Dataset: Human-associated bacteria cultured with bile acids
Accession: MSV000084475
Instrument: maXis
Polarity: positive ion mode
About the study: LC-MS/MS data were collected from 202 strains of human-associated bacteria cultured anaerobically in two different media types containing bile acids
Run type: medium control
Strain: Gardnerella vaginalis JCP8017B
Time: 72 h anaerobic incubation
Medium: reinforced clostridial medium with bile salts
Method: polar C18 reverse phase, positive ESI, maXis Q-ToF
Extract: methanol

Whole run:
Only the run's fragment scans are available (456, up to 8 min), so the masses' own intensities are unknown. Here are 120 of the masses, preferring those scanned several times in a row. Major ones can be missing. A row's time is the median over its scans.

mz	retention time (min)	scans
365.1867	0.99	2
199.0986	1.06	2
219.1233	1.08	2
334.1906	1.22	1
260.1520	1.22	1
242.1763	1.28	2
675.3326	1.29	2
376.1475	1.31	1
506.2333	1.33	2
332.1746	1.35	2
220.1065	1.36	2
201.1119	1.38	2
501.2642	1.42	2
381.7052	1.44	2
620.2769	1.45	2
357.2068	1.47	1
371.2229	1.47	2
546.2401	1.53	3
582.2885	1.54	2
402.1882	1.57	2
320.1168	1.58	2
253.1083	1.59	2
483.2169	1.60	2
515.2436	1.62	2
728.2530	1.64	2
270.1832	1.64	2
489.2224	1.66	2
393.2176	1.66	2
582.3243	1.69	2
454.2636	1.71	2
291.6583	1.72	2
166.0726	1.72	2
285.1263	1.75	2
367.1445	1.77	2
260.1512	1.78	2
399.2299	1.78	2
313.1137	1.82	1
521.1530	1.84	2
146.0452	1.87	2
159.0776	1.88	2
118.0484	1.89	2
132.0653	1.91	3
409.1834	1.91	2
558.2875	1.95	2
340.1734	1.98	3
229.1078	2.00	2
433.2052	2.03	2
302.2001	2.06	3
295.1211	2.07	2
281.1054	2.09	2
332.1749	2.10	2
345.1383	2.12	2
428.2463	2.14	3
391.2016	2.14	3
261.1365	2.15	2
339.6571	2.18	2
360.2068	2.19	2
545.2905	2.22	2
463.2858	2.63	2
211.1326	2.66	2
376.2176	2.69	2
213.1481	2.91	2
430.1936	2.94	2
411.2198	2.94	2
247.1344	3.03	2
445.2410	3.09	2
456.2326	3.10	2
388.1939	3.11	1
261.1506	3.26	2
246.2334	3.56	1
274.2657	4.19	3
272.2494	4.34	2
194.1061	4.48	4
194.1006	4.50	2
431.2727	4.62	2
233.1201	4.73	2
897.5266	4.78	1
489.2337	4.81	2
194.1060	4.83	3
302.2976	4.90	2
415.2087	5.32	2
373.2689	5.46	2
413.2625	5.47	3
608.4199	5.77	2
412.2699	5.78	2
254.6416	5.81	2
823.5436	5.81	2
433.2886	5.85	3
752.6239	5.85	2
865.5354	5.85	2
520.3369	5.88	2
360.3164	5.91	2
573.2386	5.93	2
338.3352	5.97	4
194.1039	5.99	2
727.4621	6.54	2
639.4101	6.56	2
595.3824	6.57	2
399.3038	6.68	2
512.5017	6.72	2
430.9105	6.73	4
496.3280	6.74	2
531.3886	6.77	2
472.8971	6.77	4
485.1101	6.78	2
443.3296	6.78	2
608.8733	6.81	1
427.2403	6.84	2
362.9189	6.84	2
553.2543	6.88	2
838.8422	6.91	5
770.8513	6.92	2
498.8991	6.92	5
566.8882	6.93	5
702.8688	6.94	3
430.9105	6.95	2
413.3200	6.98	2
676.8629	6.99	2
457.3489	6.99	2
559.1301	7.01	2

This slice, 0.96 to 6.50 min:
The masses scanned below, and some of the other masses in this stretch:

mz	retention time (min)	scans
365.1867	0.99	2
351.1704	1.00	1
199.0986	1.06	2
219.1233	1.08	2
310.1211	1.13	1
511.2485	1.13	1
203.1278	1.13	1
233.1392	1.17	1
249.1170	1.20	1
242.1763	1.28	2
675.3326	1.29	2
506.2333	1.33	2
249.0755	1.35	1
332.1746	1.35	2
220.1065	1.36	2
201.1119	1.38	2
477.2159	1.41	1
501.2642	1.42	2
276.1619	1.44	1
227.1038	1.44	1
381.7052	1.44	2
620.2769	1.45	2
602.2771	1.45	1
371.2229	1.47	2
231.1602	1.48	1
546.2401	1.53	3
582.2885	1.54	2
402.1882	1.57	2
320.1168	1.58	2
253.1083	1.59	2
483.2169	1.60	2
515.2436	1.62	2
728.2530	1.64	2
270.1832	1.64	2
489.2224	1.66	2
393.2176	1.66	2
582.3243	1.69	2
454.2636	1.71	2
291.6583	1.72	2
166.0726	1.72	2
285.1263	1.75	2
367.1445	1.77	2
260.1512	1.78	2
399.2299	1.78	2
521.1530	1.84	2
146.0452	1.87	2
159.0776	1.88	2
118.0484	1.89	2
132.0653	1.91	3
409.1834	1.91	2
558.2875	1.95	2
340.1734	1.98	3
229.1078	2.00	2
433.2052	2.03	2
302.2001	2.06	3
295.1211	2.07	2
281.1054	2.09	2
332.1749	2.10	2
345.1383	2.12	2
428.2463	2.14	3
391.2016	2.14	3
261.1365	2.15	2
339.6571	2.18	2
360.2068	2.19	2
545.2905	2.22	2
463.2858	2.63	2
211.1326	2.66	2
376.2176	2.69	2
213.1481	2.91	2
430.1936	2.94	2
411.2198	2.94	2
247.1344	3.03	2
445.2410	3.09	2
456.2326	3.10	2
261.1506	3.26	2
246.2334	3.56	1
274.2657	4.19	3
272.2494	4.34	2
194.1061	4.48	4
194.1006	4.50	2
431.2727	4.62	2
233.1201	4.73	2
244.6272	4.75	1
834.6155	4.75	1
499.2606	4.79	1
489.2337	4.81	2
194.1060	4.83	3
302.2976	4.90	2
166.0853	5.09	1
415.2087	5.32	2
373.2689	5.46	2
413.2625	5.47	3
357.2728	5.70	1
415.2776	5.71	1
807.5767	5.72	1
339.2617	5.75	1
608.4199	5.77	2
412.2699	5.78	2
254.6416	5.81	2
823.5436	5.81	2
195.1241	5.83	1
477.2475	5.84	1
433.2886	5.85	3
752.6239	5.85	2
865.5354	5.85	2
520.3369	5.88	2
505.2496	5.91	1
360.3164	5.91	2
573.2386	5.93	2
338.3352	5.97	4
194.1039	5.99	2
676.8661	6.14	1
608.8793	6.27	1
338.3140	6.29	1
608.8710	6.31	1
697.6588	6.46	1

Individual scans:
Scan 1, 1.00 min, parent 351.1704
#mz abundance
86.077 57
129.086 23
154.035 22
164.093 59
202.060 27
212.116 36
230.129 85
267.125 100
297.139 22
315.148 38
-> Mass differences fit 2 H2O to 315.148, 3 H2O to 297.139.

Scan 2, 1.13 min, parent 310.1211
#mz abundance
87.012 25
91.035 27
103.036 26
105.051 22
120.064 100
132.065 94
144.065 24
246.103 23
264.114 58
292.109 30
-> By mass alone: 144.065 C6H10NO3+, 132.065 C5H10NO3+.

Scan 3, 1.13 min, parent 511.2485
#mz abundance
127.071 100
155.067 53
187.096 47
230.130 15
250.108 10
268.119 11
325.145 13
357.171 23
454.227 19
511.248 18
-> Ion formula probably C22H35N6O8+. A better scan would help confirm this. Estimated probability 0.62.
Structure candidates for C22H34N6O8 [M+H]+, most likely first:
- CC(NC(=O)C1CCCN1C(=O)CNC(=O)C1CC(O)CN1C(=O)C1CCCN1C(=O)CN)C(=O)O, p=0.19
- none of these, p=0.81
Fragment ions:
- 187.096 C9H15O4+
- 230.130 C13H16N3O+
- 454.227 C20H32N5O7+
- 511.248 C22H35N6O8+ (precursor)

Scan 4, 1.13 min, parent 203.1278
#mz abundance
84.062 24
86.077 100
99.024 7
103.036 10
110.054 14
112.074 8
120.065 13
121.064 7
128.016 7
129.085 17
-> Not annotated.

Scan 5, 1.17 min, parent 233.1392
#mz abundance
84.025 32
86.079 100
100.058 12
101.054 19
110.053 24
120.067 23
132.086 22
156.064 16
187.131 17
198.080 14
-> Unknown.

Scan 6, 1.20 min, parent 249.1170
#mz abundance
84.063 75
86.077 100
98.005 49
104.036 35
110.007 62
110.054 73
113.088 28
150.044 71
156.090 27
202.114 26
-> Not annotated.

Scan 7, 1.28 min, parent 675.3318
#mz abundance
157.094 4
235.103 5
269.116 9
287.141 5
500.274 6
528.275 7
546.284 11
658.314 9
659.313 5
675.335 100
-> Likely formula C27H46N8O12 ([M+H]+, ion C27H47N8O12+). A better scan would help confirm this. Estimated probability 0.80.
Structure candidates for C27H46N8O12 [M+H]+, most likely first:
- CC(C)CC(NC(=O)C(CCC(=O)O)NC(=O)C(N)CCCN=C(N)N)C(=O)NC(CCC(=O)O)C(=O)NC(CCC(=O)O)C(=O)O, p=0.12
- CCC(C)C(NC(=O)C(CCC(=O)O)NC(=O)C(N)CCCNC(=N)N)C(=O)NC(CCC(=O)O)C(=O)NC(CCC(=O)O)C(=O)O (in silico), p=0.03
- none of these, p=0.85
Fragment ions:
- 659.313 C27H45N7O12+•
- 675.335 C27H47N8O12+ (precursor)

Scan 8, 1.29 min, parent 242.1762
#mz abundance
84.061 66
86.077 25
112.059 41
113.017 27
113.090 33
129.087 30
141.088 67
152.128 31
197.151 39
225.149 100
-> Ion formula probably C13H24NO3+. Some main peaks are unassigned, so the spectrum may be mixed.

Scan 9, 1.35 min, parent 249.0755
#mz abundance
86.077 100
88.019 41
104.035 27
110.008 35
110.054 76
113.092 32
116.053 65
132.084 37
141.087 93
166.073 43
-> By mass alone: 104.035 C3H6NO3+.

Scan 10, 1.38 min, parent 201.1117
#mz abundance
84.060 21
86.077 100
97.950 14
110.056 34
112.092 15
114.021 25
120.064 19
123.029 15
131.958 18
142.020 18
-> No confident match or formula.

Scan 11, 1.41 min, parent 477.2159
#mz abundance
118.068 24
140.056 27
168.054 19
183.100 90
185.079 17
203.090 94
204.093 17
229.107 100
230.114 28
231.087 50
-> Ion formula probably C19H33N4O10+. A better scan would help confirm this. Estimated probability 0.68.
Fragment ions:
- 140.056 C3H10NO5+
- 168.054 C7H8N2O3+•
- 183.100 C8H13N3O2+•
- 185.079 C7H11N3O3+•
- 230.114 C9H16N3O4+

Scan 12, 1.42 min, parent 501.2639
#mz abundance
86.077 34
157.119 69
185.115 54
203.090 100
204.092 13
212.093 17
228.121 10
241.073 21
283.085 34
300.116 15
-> Ion formula probably C21H37N6O8+. A better scan would help confirm this. Estimated probability 0.60.
Fragment ions:
- 185.115 C6H13N6O+
- 203.090 C9H15O5+
- 212.093 C11H10N5+
- 228.121 C9H16N4O3+•
- 241.073 C14H11NO3+•
- 300.116 C7H18N5O8+

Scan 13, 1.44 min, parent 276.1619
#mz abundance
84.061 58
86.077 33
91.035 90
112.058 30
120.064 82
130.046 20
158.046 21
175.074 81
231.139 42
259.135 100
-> Mass differences fit NH3 to 259.135.

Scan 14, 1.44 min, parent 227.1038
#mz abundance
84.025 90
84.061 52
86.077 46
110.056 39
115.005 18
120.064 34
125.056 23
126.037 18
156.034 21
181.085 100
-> Ion formula probably C10H15N2O4+. A better scan would help confirm this. Some main peaks are unassigned, so the spectrum may be mixed.

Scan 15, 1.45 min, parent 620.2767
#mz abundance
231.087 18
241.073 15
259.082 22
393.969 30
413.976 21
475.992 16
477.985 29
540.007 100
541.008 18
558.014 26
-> Composition C25H42N5O13+; not identified further. A better scan would help confirm this. Some main peaks are unassigned, so the spectrum may be mixed.

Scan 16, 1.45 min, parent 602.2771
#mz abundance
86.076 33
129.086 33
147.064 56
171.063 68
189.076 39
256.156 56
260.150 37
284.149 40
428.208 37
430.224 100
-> Likely formula C24H39N7O11 ([M+H]+, ion C24H40N7O11+). A better scan would help confirm this. Estimated probability 0.89.
Fragment ions:
- 189.076 C8H13O5+
- 256.156 C14H18N5+
- 284.149 C14H22NO5+
- 428.208 C13H30N7O9+
- 430.224 C13H32N7O9+

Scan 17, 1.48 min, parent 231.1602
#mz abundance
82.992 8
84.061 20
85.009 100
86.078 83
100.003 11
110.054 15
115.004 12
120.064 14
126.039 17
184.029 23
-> Not annotated.

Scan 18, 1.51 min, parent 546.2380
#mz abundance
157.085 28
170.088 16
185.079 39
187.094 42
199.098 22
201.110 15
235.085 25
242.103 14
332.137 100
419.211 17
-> Ion formula probably C22H36N5O11+. A better scan would help confirm this. Estimated probability 0.64.
Fragment ions:
- 185.079 C7H11N3O3+•
- 199.098 C11H11N4+
- 332.137 C17H20N2O5+•

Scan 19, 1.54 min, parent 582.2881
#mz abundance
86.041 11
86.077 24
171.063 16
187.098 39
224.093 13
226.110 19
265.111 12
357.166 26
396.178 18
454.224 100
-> Ion formula probably C25H40N7O9+. A better scan would help confirm this. Estimated probability 0.73.
Structure candidates for C25H39N7O9 [M+H]+, most likely first:
- CC(N)C(=O)NCC(=O)N1CCCC1C(=O)N1CC(O)CC1C(=O)NCC(=O)N1CCCC1C(=O)NC(C)C(=O)O (in silico), p=0.10
- none of these, p=0.90
Fragment ions:
- 187.098 C10H11N4+
- 265.111 C17H15NO2+•
- 454.224 C15H32N7O9+

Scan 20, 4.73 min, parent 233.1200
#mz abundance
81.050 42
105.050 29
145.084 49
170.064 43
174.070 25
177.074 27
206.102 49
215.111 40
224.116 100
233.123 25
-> Unknown.

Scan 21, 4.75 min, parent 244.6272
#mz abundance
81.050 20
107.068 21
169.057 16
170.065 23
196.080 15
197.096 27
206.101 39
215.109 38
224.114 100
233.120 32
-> Unassigned.

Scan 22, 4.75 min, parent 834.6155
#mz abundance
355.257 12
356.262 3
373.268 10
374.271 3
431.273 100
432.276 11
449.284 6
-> Ion formula probably C48H84NO10+. Estimated probability 0.61.
Fragment ions:
- 431.273 C33H35+
- 449.284 C33H37O+

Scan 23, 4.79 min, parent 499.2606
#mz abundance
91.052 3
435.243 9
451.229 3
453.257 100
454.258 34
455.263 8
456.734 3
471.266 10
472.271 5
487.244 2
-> Mass differences fit CO to 471.266, CH2O2 to 453.257. Tentative formulas, best first: C28H36FN2O5+, score 0.19.

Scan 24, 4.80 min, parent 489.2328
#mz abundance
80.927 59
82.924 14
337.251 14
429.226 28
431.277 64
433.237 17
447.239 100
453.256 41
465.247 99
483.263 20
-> Mass differences fit HCl to 453.256.

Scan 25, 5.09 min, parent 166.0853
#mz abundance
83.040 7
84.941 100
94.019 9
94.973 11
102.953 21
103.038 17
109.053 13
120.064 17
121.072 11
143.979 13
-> Ion formula probably C9H12NO2+. A better scan would help confirm this. Some main peaks are unassigned, so the spectrum may be mixed.

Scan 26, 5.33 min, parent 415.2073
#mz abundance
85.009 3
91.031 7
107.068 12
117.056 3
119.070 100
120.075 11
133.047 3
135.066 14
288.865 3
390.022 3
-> Ion formula probably C22H32NaO6+. A better scan would help confirm this. Estimated probability 0.71.
Fragment ions:
- 119.070 C5H11O3+
- 135.066 C5H11O4+

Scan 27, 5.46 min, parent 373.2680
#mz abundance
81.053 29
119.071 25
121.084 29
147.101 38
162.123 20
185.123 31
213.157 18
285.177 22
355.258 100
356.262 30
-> Ion formula probably C19H37N2O5+. A better scan would help confirm this.

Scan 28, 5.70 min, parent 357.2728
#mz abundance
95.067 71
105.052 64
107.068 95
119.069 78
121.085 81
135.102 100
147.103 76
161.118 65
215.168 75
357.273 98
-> By mass alone: 161.118 C8H17O3+, 135.102 C6H15O3+, 119.069 C5H11O3+.

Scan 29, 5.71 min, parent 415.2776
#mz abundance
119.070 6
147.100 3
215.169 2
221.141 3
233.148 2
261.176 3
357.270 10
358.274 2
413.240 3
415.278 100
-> By mass alone: 119.070 C5H11O3+.

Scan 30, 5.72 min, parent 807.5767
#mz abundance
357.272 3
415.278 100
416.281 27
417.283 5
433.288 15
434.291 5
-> Ion formula probably C48H80NaO8+. A better scan would help confirm this. Some main peaks are unassigned, so the spectrum may be mixed.

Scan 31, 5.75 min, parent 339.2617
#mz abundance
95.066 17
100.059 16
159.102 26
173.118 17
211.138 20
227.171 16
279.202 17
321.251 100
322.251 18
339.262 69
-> Mass differences fit H2O to 321.251.

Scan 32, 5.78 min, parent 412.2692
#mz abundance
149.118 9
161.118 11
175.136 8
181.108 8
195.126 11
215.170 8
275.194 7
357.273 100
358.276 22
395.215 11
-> Ion formula probably C22H38NO6+. A better scan would help confirm this. Some main peaks are unassigned, so the spectrum may be mixed.

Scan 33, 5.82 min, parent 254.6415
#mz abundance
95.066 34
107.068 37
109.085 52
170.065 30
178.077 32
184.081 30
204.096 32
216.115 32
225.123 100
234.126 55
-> Not annotated.

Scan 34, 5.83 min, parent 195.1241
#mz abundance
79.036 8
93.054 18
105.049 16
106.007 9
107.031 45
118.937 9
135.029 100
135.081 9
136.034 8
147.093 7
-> By mass alone: 135.081 C9H11O+, 93.054 C3H9O3+.

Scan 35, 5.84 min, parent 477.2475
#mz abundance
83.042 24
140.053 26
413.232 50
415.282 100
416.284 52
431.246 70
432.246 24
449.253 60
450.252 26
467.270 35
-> Mass differences fit CO to 449.253, CH2O2 + H2O to 413.232.

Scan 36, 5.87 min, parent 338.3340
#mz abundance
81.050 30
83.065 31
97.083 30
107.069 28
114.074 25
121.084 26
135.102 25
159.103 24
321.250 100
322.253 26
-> By mass alone: 135.102 C6H15O3+.

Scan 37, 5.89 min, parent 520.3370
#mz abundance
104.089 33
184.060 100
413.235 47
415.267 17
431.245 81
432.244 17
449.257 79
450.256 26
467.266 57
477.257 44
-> Ion formula probably C26H51NO7P+. A better scan would help confirm this.

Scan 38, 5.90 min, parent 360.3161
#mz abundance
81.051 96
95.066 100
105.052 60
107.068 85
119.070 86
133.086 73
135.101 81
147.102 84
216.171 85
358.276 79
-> By mass alone: 147.102 C7H15O3+, 135.101 C6H15O3+, 119.070 C5H11O3+.

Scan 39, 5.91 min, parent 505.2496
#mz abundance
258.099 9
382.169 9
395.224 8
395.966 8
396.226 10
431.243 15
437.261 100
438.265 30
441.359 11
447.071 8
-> Ion formula probably C25H37N4O5S+. A better scan would help confirm this.

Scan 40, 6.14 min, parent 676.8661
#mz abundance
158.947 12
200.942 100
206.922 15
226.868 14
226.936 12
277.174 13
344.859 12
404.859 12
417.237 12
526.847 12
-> Reads as inorganic or metal-containing ion. Estimated probability 0.65.

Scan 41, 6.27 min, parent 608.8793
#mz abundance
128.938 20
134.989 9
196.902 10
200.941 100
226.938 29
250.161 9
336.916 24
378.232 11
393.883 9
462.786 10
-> Reads as inorganic or metal-containing ion. Estimated probability 0.65.

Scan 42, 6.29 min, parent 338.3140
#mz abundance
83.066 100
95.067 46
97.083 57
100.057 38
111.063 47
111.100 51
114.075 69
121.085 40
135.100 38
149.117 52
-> By mass alone: 121.085 C5H13O3+.

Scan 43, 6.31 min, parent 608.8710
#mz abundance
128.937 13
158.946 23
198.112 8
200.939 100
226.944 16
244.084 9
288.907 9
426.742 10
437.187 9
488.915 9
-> Reads as inorganic or metal-containing ion. Estimated probability 0.65.

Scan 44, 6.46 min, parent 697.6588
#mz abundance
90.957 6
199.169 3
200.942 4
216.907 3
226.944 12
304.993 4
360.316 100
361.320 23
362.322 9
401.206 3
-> Composition C44H86N2NaO2+; not identified further. A better scan would help confirm this.

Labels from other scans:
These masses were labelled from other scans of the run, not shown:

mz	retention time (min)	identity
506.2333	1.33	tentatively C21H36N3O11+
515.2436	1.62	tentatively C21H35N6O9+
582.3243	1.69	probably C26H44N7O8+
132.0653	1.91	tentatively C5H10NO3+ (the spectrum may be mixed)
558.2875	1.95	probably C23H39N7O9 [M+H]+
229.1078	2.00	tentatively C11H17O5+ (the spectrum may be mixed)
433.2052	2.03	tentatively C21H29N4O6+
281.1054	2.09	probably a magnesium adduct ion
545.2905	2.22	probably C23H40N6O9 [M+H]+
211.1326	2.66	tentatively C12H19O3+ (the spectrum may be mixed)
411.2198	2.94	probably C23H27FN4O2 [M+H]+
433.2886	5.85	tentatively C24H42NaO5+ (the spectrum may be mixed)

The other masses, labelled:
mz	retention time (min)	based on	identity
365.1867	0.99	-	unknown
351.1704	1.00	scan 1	unknown
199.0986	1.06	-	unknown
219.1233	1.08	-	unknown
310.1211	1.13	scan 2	unknown
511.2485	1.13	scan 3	tentatively C22H35N6O8+
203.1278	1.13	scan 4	unknown
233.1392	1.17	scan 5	unknown
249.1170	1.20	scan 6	unknown
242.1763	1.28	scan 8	tentatively C13H24NO3+ (the spectrum may be mixed)
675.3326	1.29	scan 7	probably C27H46N8O12 [M+H]+
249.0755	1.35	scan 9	unknown
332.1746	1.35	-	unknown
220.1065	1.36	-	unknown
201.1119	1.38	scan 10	unknown
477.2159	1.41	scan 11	tentatively C19H33N4O10+
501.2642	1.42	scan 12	tentatively C21H37N6O8+
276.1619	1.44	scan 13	unknown
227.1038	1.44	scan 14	tentatively C10H15N2O4+ (the spectrum may be mixed)
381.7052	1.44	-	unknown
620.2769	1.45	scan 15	probably C25H42N5O13+ (the spectrum may be mixed)
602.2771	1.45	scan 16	probably C24H39N7O11 [M+H]+
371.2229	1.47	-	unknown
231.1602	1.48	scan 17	unknown
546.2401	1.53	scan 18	tentatively C22H36N5O11+
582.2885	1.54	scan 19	tentatively C25H40N7O9+
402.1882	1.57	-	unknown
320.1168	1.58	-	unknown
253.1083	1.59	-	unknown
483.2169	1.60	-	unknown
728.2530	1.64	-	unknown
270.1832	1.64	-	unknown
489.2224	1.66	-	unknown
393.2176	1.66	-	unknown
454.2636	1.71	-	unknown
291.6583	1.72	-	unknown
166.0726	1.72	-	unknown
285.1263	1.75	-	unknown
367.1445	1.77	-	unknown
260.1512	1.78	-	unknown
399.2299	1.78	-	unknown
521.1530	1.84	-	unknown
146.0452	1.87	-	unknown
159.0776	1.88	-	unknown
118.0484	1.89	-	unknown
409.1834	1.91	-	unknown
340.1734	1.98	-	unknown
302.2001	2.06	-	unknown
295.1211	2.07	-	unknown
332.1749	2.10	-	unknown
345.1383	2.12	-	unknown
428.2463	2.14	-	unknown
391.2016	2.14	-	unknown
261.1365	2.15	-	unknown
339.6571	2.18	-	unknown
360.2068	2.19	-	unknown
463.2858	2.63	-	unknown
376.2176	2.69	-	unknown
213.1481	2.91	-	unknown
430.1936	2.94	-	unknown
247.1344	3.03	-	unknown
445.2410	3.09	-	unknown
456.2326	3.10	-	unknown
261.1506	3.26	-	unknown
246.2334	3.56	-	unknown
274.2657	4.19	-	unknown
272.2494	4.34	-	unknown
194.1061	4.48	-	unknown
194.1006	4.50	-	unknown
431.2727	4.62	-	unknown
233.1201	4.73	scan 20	unknown
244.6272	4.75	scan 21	unknown
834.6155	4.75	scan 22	tentatively C48H84NO10+
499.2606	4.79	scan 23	unknown
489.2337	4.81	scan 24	unknown
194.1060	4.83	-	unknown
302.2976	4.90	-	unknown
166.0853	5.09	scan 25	tentatively C9H12NO2+ (the spectrum may be mixed)
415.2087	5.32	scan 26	tentatively C22H32NaO6+
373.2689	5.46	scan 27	tentatively C19H37N2O5+
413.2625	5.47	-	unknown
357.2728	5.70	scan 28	unknown
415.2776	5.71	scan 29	unknown
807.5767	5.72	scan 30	tentatively C48H80NaO8+ (the spectrum may be mixed)
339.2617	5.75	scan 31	unknown
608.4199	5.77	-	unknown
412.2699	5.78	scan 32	tentatively C22H38NO6+ (the spectrum may be mixed)
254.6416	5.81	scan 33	unknown
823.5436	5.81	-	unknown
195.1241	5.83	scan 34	unknown
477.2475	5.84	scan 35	unknown
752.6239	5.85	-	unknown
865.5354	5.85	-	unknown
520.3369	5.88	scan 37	tentatively C26H51NO7P+
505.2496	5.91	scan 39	tentatively C25H37N4O5S+
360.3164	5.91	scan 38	unknown
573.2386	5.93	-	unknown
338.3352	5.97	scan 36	unknown
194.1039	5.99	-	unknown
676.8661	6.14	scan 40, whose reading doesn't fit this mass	unknown
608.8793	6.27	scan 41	probably an inorganic or metal-containing ion
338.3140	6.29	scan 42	unknown
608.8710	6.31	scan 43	probably an inorganic or metal-containing ion
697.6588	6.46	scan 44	probably C44H86N2NaO2+